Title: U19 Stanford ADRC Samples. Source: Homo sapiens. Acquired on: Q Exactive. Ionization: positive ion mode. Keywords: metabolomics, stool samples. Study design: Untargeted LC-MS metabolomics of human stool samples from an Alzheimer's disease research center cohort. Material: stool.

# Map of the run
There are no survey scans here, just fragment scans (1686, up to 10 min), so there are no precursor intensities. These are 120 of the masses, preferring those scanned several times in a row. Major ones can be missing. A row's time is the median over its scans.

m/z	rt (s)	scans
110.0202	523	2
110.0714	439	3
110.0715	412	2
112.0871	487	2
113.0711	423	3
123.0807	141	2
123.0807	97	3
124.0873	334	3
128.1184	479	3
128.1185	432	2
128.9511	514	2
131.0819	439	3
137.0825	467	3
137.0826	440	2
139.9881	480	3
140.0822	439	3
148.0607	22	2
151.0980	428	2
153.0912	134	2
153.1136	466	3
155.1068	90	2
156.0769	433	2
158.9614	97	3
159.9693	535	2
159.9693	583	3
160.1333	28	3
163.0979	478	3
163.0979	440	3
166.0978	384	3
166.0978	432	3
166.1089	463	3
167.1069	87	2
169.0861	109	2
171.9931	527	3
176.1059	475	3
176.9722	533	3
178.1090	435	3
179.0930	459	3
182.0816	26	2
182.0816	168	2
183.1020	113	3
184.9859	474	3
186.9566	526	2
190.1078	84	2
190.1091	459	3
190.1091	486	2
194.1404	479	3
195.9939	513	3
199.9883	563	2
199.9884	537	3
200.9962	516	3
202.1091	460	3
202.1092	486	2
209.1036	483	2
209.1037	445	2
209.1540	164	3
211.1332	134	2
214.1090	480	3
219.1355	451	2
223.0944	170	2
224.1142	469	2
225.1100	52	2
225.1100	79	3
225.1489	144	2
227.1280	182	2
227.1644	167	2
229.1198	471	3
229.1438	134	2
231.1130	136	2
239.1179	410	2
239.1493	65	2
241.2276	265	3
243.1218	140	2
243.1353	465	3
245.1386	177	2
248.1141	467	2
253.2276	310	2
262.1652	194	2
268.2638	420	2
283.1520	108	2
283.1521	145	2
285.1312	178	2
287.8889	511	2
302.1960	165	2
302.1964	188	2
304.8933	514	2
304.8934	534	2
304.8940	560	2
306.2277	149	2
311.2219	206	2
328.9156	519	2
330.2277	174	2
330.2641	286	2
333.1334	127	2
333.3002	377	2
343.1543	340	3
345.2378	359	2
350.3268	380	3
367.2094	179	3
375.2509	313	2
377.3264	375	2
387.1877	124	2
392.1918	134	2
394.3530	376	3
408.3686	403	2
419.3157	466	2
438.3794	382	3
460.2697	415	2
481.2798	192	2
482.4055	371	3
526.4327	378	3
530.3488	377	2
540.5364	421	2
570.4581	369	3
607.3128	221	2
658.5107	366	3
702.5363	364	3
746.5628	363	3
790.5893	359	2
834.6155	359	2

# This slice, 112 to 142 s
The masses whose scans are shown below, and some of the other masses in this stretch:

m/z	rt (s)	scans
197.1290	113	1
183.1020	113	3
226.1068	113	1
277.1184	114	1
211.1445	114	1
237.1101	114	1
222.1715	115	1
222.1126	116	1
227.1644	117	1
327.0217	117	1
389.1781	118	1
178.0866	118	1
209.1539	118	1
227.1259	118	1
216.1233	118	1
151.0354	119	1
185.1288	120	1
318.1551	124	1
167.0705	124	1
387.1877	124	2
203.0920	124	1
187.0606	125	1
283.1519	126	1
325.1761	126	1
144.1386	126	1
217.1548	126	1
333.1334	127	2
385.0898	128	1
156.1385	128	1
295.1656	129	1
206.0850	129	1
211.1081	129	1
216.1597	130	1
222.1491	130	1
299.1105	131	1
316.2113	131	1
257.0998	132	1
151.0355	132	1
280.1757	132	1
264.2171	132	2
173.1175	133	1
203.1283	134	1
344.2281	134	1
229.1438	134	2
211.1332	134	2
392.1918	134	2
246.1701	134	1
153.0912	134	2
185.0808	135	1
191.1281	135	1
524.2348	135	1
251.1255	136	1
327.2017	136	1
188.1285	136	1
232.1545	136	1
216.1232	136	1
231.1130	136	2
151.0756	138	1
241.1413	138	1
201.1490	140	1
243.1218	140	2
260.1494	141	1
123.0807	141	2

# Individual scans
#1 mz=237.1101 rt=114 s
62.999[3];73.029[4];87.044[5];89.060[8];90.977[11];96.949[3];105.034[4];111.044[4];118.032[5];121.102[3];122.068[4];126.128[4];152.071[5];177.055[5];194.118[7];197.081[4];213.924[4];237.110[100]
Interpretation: The ion is C11H18NaO4+. Another ion of the same compound would help confirm this.

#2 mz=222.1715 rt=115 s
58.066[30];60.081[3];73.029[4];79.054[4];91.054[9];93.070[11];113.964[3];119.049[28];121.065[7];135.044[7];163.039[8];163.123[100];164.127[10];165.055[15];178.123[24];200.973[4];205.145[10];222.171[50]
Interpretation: Peaks explained: 205.145 C11H17N4+, 163.123 C10H15N2+, 93.070 C7H9+, 58.066 C3H8N+. Best ion formula, uncertain: C11H20N5+.

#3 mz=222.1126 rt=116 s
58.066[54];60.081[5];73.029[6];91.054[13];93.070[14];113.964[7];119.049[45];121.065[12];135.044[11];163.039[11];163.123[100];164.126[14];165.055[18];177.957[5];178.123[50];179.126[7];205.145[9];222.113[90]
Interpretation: Losses from the precursor: CO2 to 178.123, C3H9N to 163.039, C5H7NO3 to 93.070. Fragment formulas: 178.123 C11H16NO+, 165.055 C9H9O3+, 119.049 C8H7O+, 58.066 C3H8N+. Best ion formula, uncertain: C12H16NO3+.

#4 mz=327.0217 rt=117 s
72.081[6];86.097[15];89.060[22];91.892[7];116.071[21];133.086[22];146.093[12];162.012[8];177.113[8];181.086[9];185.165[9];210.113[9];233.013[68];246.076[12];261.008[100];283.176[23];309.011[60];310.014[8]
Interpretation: Losses from the precursor: H2O to 309.011. Fragments: 309.011 C11H9N4O3S2+, 233.013 C9H5N4O2S+, 162.012 C7H4N3S+. Tentatively Hirudonucleodisulfide b, CSc1c(C(O)CO)sc2nc3[nH]c(=O)[nH]c(=O)c3nc12 (C11H10N4O4S2, [M+H]+).
Possible structures for C11H10N4O4S2 [M+H]+ (probability):
  Hirudonucleodisulfide b, CSc1c(C(O)CO)sc2nc3[nH]c(=O)[nH]c(=O)c3nc12, p=0.58
  something else, p=0.42

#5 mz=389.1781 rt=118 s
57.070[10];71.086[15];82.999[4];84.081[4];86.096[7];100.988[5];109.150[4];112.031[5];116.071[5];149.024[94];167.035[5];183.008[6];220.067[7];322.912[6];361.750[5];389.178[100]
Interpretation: By mass alone: 116.071 C5H10NO2+, 86.096 C5H12N+, 71.086 C5H11+, 57.070 C4H9+.

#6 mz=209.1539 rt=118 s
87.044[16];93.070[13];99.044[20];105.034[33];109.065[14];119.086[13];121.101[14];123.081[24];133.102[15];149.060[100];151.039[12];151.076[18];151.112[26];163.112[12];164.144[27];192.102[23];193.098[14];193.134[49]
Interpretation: Losses from the precursor: C2H6O to 163.112. Assigned ions: 151.112 C10H15O+, 105.034 C7H5O+. Best ion formula, uncertain: C13H21O2+.

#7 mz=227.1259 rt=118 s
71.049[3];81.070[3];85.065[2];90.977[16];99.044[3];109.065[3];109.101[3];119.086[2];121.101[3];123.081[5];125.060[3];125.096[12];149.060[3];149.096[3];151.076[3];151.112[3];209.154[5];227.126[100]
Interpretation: Best ion formula, uncertain: C10H20NaO4+. This spectrum alone may not be enough to confirm it.

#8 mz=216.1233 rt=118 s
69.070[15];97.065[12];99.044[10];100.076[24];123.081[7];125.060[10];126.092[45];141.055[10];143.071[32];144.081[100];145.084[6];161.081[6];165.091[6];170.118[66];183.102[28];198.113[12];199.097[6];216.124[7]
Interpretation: Peaks explained: 170.118 C9H16NO2+, 144.081 C10H10N+, 126.092 C7H12NO+. Ion C10H18NO4+, likely [M+H]+ of C10H17NO4; structure open.

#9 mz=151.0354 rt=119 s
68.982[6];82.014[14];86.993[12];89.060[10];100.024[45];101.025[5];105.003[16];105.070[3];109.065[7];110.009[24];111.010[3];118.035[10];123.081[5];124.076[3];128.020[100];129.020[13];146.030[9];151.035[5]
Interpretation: Probably not a sample metabolite as such: magnesium adduct ion, MgC5H7N2O2+.

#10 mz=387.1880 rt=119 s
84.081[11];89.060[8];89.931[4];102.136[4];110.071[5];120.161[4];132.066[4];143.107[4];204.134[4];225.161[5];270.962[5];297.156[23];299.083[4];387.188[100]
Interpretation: Best ion formula, uncertain: C16H27N4O7+. This scan alone may not settle the call.

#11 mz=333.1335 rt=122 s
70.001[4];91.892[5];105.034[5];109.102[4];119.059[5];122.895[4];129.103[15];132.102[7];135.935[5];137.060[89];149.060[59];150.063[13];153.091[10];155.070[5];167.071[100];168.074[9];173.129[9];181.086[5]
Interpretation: Possibly a dimer of the ion at 167.071. By mass alone: 173.129 C8H17N2O2+, 153.091 C9H13O2+, 132.102 C6H14NO2+, 129.103 C6H13N2O+. Tentative formulas, best first: C10H27N2O6P2+ 0.10.

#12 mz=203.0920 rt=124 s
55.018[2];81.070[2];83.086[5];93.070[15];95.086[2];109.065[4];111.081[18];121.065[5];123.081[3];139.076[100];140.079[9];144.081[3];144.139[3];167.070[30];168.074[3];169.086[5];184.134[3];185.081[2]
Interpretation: Peaks explained: 167.070 C9H11O3+, 139.076 C8H11O2+, 121.065 C8H9O+, 111.081 C7H11O+, 93.070 C7H9+, 83.086 C6H11+. Ion C9H15O5+, likely [M+H]+ of C9H14O5; structure open.

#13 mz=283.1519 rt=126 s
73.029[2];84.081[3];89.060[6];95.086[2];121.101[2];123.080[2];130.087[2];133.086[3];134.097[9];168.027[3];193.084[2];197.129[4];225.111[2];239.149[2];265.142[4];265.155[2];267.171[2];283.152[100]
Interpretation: Losses from the precursor: H2O to 265.142. By mass alone: 134.097 C9H12N+, 133.086 C6H13O3+, 121.101 C9H13+, 89.060 C4H9O2+, 84.081 C5H10N+. Often a marker: 133.086 (polyethylene glycol unit), 89.060 (polyethylene glycol unit), 84.081 (lysine or pipecolate immonium); isomers are possible.

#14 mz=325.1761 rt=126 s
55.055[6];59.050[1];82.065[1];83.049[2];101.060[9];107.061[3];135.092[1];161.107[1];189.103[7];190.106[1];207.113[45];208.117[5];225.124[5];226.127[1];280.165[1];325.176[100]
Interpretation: Best ion formula, uncertain: C16H25N2O5+. This scan alone may not settle the call.

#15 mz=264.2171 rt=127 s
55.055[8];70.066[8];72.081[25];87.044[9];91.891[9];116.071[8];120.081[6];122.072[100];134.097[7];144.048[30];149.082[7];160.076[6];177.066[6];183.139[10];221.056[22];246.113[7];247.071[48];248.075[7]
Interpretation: Best ion formula, uncertain: C13H30NO4+. This scan alone may not settle the call.

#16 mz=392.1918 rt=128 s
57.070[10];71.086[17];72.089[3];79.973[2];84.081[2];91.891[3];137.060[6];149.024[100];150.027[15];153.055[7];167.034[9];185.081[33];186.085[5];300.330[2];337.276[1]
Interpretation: Assigned ions: 185.081 C9H13O4+, 167.034 C8H7O4+, 153.055 C8H9O3+, 149.024 C8H5O3+, 71.086 C5H11+, 57.070 C4H9+. Best ion formula, uncertain: C17H30NO9+.

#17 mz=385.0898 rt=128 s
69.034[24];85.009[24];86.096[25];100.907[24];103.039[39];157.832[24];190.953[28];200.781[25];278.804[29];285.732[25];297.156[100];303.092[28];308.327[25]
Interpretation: By mass alone: 103.039 C4H7O3+, 86.096 C5H12N+, 69.034 C4H5O+. Often a marker: 86.096 (leucine or isoleucine immonium); isomers are possible.

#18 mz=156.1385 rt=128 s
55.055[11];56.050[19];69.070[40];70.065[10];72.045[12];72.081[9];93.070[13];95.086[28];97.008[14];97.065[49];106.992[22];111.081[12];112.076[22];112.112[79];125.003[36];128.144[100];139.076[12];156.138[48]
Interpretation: Fragments: 128.144 C8H18N+, 112.112 C7H14N+, 112.076 C6H10NO+, 97.065 C6H9O+, 95.086 C7H11+, 69.070 C5H9+. The ion is C9H18NO+.

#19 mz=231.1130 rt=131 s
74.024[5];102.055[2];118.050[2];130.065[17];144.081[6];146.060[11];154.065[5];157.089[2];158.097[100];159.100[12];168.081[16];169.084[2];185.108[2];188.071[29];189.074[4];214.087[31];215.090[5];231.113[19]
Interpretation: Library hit: Tetrahydroharman-3-carboxylic acid; C13H14N2O2; [M+H]+; CC1NC(C(=O)O)Cc2c1[nH]c1ccccc21.

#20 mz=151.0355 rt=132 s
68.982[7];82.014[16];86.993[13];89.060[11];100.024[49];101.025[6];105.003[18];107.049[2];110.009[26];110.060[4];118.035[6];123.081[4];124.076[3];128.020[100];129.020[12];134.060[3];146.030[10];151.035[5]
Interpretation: Probably not a sample metabolite as such: magnesium adduct ion, MgC5H7N2O2+.

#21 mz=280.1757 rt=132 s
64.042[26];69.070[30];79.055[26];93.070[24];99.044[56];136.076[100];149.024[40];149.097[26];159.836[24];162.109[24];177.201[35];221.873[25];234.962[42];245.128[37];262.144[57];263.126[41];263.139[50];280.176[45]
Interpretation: Best ion formula, uncertain: C12H26NO6+. Another ion of the same compound would help confirm this.

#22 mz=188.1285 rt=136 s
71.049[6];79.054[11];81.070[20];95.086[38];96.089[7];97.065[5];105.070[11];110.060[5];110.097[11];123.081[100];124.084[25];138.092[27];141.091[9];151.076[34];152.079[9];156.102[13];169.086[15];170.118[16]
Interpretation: Fragment formulas: 170.118 C9H16NO2+, 156.102 C8H14NO2+, 123.081 C8H11O+, 95.086 C7H11+, 81.070 C6H9+, 79.054 C6H7+. The ion is C9H18NO3+.

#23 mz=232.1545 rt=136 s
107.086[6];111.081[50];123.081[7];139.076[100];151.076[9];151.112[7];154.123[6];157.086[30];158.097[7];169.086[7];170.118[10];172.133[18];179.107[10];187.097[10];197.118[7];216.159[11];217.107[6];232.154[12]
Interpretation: Peaks explained: 139.076 C8H11O2+, 111.081 C7H11O+. Ion C11H22NO4+, likely [M+NH4]+ of C11H18O4; structure open.

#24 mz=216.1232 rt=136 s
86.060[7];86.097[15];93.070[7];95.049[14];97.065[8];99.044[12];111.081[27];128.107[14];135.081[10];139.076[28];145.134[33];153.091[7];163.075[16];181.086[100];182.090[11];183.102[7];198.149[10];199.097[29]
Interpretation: Fragment formulas: 199.097 C10H15O4+, 181.086 C10H13O3+, 139.076 C8H11O2+, 111.081 C7H11O+. Ion C10H18NO4+, likely [M+NH4]+ of C10H14O4; structure open.
Possible structures for C10H14O4 [M+NH4]+ (probability):
  1-(2-methyl-5-oxooxolan-2-yl)pentane-1,4-dione, CC(=O)CCC(=O)C1(C)CCC(=O)O1, p=0.15
  5-methyl-5-[(5-oxooxolan-2-yl)methyl]oxolan-2-one, CC1(CC2CCC(=O)O2)CCC(=O)O1, p=0.03
  something else, p=0.82

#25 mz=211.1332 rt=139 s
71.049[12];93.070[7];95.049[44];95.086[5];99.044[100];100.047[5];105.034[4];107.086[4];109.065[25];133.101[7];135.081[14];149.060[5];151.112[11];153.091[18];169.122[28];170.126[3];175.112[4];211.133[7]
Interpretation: Fragments: 169.122 C10H17O2+, 109.065 C7H9O+, 99.044 C5H7O2+, 95.049 C6H7O+. The ion is C12H19O3+.

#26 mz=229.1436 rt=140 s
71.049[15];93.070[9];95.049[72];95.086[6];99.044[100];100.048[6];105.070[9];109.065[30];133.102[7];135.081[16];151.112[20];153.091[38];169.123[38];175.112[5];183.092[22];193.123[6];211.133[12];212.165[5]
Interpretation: Ion C12H21O4+, likely [M+H]+ of C12H20O4; structure open.

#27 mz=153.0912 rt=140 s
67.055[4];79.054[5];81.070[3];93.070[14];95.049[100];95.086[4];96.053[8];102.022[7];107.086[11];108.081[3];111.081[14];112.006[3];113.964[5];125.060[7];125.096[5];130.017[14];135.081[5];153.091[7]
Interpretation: Fragments: 111.081 C7H11O+, 95.049 C6H7O+, 93.070 C7H9+. The ion is C9H13O2+.

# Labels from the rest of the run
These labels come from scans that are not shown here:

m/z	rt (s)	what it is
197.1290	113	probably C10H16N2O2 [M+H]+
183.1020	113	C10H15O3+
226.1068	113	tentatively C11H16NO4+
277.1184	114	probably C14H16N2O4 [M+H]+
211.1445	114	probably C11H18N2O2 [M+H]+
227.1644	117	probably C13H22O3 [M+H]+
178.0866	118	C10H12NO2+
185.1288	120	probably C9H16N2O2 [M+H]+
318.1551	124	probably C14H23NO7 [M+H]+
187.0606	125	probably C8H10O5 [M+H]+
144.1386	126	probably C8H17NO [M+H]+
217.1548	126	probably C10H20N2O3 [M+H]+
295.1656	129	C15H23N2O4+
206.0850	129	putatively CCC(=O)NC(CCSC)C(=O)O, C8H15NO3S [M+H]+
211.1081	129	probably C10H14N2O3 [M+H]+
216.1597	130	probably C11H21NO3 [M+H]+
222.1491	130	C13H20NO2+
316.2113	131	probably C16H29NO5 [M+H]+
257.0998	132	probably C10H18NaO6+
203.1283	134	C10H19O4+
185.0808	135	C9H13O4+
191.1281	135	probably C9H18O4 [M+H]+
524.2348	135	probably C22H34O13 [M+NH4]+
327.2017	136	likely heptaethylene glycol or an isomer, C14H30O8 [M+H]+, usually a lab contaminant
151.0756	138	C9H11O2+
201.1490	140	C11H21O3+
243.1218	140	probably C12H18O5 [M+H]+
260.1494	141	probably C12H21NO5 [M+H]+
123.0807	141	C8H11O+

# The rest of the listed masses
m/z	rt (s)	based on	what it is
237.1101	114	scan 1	probably C11H18NaO4+
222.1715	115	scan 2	tentatively C11H20N5+
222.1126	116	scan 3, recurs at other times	tentatively C12H16NO3+ (perhaps background, or a peak's tail)
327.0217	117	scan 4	tentatively Hirudonucleodisulfide b, C11H10N4O4S2 [M+H]+
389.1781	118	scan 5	unknown
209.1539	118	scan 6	tentatively C13H21O2+
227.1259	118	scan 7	tentatively C10H20NaO4+
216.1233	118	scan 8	probably C10H17NO4 [M+H]+
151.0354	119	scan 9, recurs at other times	probably a magnesium adduct ion (perhaps background, or a peak's tail)
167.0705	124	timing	probably [M+H-2H2O]+ of the molecule that gives 203.0920 (C9H14O5)
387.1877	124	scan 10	tentatively C16H27N4O7+
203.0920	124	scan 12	probably C9H14O5 [M+H]+
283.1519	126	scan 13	unknown
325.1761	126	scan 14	tentatively C16H25N2O5+
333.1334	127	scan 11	unknown
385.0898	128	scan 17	unknown
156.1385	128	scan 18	C9H18NO+
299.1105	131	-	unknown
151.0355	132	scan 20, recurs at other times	probably a magnesium adduct ion (perhaps background, or a peak's tail)
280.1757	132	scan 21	tentatively C12H26NO6+
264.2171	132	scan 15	tentatively C13H30NO4+
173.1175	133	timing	probably [M+H-H2O]+ of the molecule that gives 191.1281 (C9H18O4)
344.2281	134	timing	probably [M+NH4]+ of the molecule that gives 327.2017 (likely heptaethylene glycol or an isomer), usually a lab contaminant
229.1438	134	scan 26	probably C12H20O4 [M+H]+
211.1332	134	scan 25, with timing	probably [M+H-H2O]+ of the molecule that gives 229.1438 (C12H20O4)
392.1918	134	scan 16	tentatively C17H30NO9+
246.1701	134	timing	probably [M+NH4]+ of the molecule that gives 229.1438 (C12H20O4)
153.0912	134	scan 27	C9H13O2+
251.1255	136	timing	probably [M+Na]+ of the molecule that gives 229.1438 (C12H20O4)
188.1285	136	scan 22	C9H18NO3+
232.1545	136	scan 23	probably C11H18O4 [M+NH4]+
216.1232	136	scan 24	probably C10H14O4 [M+NH4]+
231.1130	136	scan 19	putatively Tetrahydroharman-3-carboxylic acid, C13H14N2O2 [M+H]+
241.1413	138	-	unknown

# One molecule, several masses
- At 124 s, 2 masses probably come from one molecule, C9H14O5: 203.0920 [M+H]+ and 167.0705 [M+H-2H2O]+.
- At 134 s, 4 masses probably come from one molecule, C12H20O4: 229.1438 [M+H]+, 251.1255 [M+Na]+, 246.1701 [M+NH4]+ and 211.1332 [M+H-H2O]+.
- At 135 s, 2 masses probably come from one molecule, C9H18O4: 191.1281 [M+H]+ and 173.1175 [M+H-H2O]+.
- At 136 s, 2 masses probably come from one molecule, likely heptaethylene glycol or an isomer (C14H30O8), usually a lab contaminant: 327.2017 [M+H]+ and 344.2281 [M+NH4]+.